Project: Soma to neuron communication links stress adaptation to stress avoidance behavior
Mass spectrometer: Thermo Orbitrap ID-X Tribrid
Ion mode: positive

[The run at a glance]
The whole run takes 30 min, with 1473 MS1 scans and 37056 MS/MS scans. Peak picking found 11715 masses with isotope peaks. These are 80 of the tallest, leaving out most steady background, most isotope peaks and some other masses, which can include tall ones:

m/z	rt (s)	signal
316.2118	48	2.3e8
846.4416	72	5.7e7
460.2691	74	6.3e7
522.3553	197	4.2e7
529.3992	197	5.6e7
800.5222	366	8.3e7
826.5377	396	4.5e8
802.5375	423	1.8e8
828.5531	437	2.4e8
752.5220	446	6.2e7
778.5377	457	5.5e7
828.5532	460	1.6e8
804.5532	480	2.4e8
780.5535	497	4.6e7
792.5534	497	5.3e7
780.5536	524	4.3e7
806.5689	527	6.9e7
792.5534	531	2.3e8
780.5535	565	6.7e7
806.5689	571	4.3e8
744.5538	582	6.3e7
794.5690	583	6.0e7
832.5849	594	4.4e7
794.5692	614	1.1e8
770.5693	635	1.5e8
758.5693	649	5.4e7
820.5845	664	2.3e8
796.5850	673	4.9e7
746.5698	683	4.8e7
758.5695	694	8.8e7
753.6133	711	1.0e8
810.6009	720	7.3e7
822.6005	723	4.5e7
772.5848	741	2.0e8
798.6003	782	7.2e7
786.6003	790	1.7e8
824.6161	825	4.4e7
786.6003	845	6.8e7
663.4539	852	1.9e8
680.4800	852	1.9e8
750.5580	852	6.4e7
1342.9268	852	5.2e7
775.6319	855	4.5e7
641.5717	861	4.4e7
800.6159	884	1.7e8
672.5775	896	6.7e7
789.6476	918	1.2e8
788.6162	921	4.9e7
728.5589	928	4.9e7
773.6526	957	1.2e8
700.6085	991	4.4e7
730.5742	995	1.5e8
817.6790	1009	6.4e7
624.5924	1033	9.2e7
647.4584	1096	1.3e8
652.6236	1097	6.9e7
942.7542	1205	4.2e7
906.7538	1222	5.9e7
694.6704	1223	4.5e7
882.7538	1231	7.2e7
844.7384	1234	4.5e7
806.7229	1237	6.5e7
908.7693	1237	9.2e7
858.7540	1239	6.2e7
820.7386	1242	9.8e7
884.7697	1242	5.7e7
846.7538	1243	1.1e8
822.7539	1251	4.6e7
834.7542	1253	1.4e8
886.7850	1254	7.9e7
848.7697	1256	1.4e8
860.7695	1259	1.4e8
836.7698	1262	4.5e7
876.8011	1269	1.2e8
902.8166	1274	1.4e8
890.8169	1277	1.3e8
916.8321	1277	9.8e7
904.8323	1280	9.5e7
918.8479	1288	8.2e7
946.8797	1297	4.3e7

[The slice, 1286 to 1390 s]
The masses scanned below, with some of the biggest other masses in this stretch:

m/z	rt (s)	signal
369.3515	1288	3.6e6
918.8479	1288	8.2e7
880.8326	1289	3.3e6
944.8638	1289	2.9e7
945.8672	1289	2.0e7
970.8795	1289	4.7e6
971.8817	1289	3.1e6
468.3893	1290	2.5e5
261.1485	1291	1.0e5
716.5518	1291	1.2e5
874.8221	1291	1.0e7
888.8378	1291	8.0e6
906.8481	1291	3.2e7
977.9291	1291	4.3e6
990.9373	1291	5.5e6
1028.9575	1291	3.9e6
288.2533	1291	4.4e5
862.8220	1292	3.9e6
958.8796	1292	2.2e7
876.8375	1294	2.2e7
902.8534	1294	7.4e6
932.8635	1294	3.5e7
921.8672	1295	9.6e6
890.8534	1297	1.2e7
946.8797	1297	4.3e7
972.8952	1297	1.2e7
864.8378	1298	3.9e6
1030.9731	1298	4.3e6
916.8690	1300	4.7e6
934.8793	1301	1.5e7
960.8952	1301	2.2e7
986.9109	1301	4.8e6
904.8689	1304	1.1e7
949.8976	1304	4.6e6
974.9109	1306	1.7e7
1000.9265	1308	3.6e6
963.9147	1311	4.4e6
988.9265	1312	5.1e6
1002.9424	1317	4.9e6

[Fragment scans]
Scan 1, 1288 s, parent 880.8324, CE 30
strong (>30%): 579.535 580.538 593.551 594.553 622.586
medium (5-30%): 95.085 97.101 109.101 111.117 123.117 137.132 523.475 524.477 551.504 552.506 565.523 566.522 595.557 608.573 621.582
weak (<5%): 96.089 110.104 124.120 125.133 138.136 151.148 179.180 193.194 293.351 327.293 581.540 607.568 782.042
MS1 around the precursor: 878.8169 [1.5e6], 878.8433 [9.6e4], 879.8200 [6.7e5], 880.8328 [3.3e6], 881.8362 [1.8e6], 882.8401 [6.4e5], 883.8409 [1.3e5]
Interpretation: [M+NH4]+ of TG 52:0, C55H106O6 (rule-based lipid annotation). Sum composition; the individual chains are not resolved.
Peak formulas, by exact mass:
m/z 95.085 C7H11+
m/z 97.101 C7H13+
m/z 109.101 C8H13+
m/z 111.117 C8H15+
m/z 123.117 C9H15+
m/z 137.132 C10H17+
m/z 579.535 C37H71O4+
m/z 593.551 C38H73O4+
m/z 621.582 C40H77O4+

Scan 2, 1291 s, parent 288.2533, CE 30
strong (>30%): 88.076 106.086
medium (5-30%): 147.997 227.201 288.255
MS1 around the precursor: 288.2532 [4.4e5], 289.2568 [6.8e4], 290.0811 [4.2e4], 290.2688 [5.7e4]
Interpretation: Lauryl diethanolamide, CCCCCCCCCCCC(=O)N(CCO)CCO or a close isomer (C16H33NO3, [M+H]+). (p = 0.99). Class: Fatty Acyls.
Possible structures for C16H33NO3 [M+H]+ (probability):
Lauryl diethanolamide, CCCCCCCCCCCC(=O)N(CCO)CCO (0.16)
something else (0.84)
Peak formulas, by exact mass:
m/z 88.076 C4H10NO+
m/z 106.086 C4H12NO2+
m/z 288.255 C16H34NO3+ (precursor)

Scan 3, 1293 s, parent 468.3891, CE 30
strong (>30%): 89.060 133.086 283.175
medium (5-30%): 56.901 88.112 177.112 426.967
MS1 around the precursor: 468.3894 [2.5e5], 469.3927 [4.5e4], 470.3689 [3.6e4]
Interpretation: Composition C24H54NO7+; not identified further. (p = 0.93). Class: Organooxygen compounds.
Peak formulas, by exact mass:
m/z 283.175 C12H27O7+

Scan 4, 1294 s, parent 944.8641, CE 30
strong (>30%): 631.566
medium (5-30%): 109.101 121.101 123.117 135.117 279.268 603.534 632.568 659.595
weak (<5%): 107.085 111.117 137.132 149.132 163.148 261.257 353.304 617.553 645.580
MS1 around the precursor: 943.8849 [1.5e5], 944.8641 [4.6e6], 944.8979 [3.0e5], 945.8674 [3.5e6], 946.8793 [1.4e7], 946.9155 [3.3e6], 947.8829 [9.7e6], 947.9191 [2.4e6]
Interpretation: Lipid: TG 57:3 (C60H110O6, [M+NH4]+).
Peak formulas, by exact mass:
m/z 109.101 C8H13+
m/z 111.117 C8H15+
m/z 121.101 C9H13+
m/z 123.117 C9H15+
m/z 135.117 C10H15+
m/z 149.132 C11H17+
m/z 279.268 C19H35O+
m/z 603.534 C39H71O4+
m/z 631.566 C41H75O4+
m/z 659.595 C43H79O4+

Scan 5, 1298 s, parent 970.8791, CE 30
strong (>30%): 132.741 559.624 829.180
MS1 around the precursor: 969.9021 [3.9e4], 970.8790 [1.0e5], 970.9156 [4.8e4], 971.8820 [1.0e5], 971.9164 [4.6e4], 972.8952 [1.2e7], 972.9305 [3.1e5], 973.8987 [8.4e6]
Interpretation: Best ion formula, uncertain: C62H116NO6+. This scan alone may not settle the call. Some main peaks are unassigned, so the spectrum may be mixed.

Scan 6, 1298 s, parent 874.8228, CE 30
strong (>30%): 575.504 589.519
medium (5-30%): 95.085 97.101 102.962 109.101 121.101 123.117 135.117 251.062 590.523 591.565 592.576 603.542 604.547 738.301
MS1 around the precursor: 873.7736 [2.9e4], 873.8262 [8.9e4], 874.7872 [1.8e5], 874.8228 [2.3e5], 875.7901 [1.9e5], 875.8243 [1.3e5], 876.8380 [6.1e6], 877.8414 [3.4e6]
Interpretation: Best ion formula, uncertain: C56H108NO5+. Another ion of the same compound would help confirm this. (p = 0.78).
Peak formulas, by exact mass:
m/z 95.085 C7H11+
m/z 97.101 C7H13+
m/z 109.101 C8H13+
m/z 121.101 C9H13+
m/z 123.117 C9H15+
m/z 135.117 C10H15+
m/z 575.504 C37H67O4+
m/z 589.519 C38H69O4+

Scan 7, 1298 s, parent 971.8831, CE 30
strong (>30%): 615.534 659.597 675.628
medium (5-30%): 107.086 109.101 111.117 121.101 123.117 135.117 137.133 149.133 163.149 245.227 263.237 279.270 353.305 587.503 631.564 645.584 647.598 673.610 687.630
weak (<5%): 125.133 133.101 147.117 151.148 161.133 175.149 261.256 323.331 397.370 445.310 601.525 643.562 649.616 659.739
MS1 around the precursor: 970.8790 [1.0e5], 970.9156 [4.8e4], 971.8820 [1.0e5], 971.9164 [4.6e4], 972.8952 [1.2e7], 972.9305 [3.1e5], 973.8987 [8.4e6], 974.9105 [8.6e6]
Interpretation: Best ion formula, uncertain: C62H116NO6+.

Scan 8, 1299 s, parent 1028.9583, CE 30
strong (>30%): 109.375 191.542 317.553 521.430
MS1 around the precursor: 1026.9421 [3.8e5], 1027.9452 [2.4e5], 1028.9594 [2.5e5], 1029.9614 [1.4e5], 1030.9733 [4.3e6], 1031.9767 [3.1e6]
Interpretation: Best ion formula, uncertain: C66H126NO6+. This scan alone may not settle the call. Some main peaks are unassigned, so the spectrum may be mixed.

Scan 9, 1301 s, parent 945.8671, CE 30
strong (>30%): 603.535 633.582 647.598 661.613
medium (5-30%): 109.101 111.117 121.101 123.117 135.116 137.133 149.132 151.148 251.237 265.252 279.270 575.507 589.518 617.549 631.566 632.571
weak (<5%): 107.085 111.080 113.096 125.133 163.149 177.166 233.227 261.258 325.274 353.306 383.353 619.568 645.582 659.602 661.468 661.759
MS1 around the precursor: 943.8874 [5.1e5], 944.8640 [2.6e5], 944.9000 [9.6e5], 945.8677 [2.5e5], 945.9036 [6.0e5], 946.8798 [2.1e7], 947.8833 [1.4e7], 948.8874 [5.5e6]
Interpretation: Best ion formula, uncertain: C60H114NO6+. The spectrum may be mixed.

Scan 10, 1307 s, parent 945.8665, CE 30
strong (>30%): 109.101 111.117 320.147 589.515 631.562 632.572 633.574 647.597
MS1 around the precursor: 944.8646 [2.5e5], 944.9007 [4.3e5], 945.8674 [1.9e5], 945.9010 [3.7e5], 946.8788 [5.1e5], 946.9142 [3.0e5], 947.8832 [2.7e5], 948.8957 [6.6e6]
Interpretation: Best ion formula, uncertain: C60H114NO6+. The spectrum may be mixed.

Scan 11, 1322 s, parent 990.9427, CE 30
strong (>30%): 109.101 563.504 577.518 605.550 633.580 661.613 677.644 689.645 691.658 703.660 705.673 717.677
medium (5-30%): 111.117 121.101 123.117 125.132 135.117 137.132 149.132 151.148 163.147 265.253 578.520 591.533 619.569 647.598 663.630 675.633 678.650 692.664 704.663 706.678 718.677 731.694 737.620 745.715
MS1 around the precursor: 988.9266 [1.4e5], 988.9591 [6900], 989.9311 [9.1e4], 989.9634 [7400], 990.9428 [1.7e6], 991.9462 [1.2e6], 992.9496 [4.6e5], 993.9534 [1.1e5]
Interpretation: triacylglycerol; TG 60:1; C63H120O6; [M+NH4]+. Sum composition; the individual chains are not resolved.
Peak formulas, by exact mass:
m/z 109.101 C8H13+
m/z 111.117 C8H15+
m/z 121.101 C9H13+
m/z 123.117 C9H15+
m/z 125.132 C9H17+
m/z 135.117 C10H15+
m/z 137.132 C10H17+
m/z 149.132 C11H17+
m/z 151.148 C11H19+
m/z 163.147 C12H19+
m/z 265.253 C18H33O+
m/z 563.504 C36H67O4+
m/z 577.518 C37H69O4+
m/z 591.533 C38H71O4+
m/z 605.550 C39H73O4+
m/z 633.580 C41H77O4+
m/z 661.613 C43H81O4+
m/z 677.644 C44H85O4+
m/z 691.658 C45H87O4+
m/z 703.660 C46H87O4+
m/z 705.673 C46H89O4+

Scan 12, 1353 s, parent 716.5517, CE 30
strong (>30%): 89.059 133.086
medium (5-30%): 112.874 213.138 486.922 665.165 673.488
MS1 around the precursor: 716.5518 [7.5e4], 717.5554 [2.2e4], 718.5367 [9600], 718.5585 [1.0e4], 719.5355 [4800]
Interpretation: Best ion formula, uncertain: C36H78NO12+. (p = 0.69).
Peak formulas, by exact mass:
m/z 89.059 C4H9O2+
m/z 133.086 C6H13O3+

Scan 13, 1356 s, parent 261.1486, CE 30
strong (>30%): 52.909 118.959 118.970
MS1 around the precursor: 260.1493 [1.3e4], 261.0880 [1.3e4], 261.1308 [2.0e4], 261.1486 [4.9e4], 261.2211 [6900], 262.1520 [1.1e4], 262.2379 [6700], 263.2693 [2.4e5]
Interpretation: Best ion formula, uncertain: C16H21O3+. Another ion of the same compound would help confirm this. Some main peaks are unassigned, so the spectrum may be mixed. The spectrum may be mixed.

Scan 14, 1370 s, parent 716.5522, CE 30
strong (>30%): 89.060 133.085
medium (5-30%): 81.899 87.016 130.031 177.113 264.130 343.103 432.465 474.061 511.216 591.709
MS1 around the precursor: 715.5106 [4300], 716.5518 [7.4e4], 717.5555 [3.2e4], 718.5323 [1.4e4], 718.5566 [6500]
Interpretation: Best ion formula, uncertain: C36H78NO12+. This scan alone may not settle the call.

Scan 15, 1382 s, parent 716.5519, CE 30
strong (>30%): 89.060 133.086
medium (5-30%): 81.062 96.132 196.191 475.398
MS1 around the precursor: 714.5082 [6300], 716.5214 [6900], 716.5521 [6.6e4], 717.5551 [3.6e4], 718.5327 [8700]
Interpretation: Best ion formula, uncertain: C36H78NO12+. (p = 0.55).
Peak formulas, by exact mass:
m/z 89.060 C4H9O2+
m/z 133.086 C6H13O3+

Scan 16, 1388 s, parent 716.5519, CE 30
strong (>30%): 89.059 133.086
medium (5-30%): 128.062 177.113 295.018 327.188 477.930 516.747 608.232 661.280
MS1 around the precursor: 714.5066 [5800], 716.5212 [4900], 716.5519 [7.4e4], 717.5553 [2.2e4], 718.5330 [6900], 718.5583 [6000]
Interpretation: Composition C36H78NO12+; not identified further. (p = 0.92). Class: Organooxygen compounds.
Peak formulas, by exact mass:
m/z 89.059 C4H9O2+
m/z 128.062 C10H8+•
m/z 133.086 C6H13O3+

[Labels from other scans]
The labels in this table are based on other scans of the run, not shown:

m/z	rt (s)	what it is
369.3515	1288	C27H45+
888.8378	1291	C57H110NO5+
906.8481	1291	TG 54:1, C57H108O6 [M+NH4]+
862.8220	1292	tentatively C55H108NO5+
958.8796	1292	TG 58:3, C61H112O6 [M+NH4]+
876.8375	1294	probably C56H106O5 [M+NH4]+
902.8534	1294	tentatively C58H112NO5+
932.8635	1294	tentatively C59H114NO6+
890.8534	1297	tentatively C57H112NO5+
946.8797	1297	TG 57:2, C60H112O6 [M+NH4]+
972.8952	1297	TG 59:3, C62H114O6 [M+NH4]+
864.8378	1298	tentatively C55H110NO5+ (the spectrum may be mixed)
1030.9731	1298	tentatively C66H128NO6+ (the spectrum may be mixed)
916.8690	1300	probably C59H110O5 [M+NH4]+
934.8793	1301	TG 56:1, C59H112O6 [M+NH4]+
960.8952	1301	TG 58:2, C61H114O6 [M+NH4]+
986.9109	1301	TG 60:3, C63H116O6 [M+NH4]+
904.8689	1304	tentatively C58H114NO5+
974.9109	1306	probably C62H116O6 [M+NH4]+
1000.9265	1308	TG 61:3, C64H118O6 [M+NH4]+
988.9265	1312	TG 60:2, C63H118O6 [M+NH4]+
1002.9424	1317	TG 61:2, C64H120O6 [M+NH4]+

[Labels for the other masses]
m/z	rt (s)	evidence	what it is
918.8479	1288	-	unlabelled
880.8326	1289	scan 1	TG 52:0, C55H106O6 [M+NH4]+
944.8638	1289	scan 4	TG 57:3, C60H110O6 [M+NH4]+
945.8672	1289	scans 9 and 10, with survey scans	probably an isotope peak of 944.8638
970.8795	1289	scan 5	tentatively C62H116NO6+ (the spectrum may be mixed)
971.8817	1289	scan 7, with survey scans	probably an isotope peak of 970.8795
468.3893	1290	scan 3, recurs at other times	C24H54NO7+ (perhaps background, or a peak's tail)
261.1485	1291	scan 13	tentatively C16H21O3+ (the spectrum may be mixed)
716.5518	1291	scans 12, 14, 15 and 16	tentatively C36H78NO12+
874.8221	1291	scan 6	tentatively C56H108NO5+
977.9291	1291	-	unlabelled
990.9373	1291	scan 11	TG 60:1, C63H120O6 [M+NH4]+
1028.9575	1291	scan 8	tentatively C66H126NO6+ (the spectrum may be mixed)
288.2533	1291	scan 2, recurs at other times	Lauryl diethanolamide or an isomer, C16H33NO3 [M+H]+, usually a lab contaminant (perhaps background, or a peak's tail)
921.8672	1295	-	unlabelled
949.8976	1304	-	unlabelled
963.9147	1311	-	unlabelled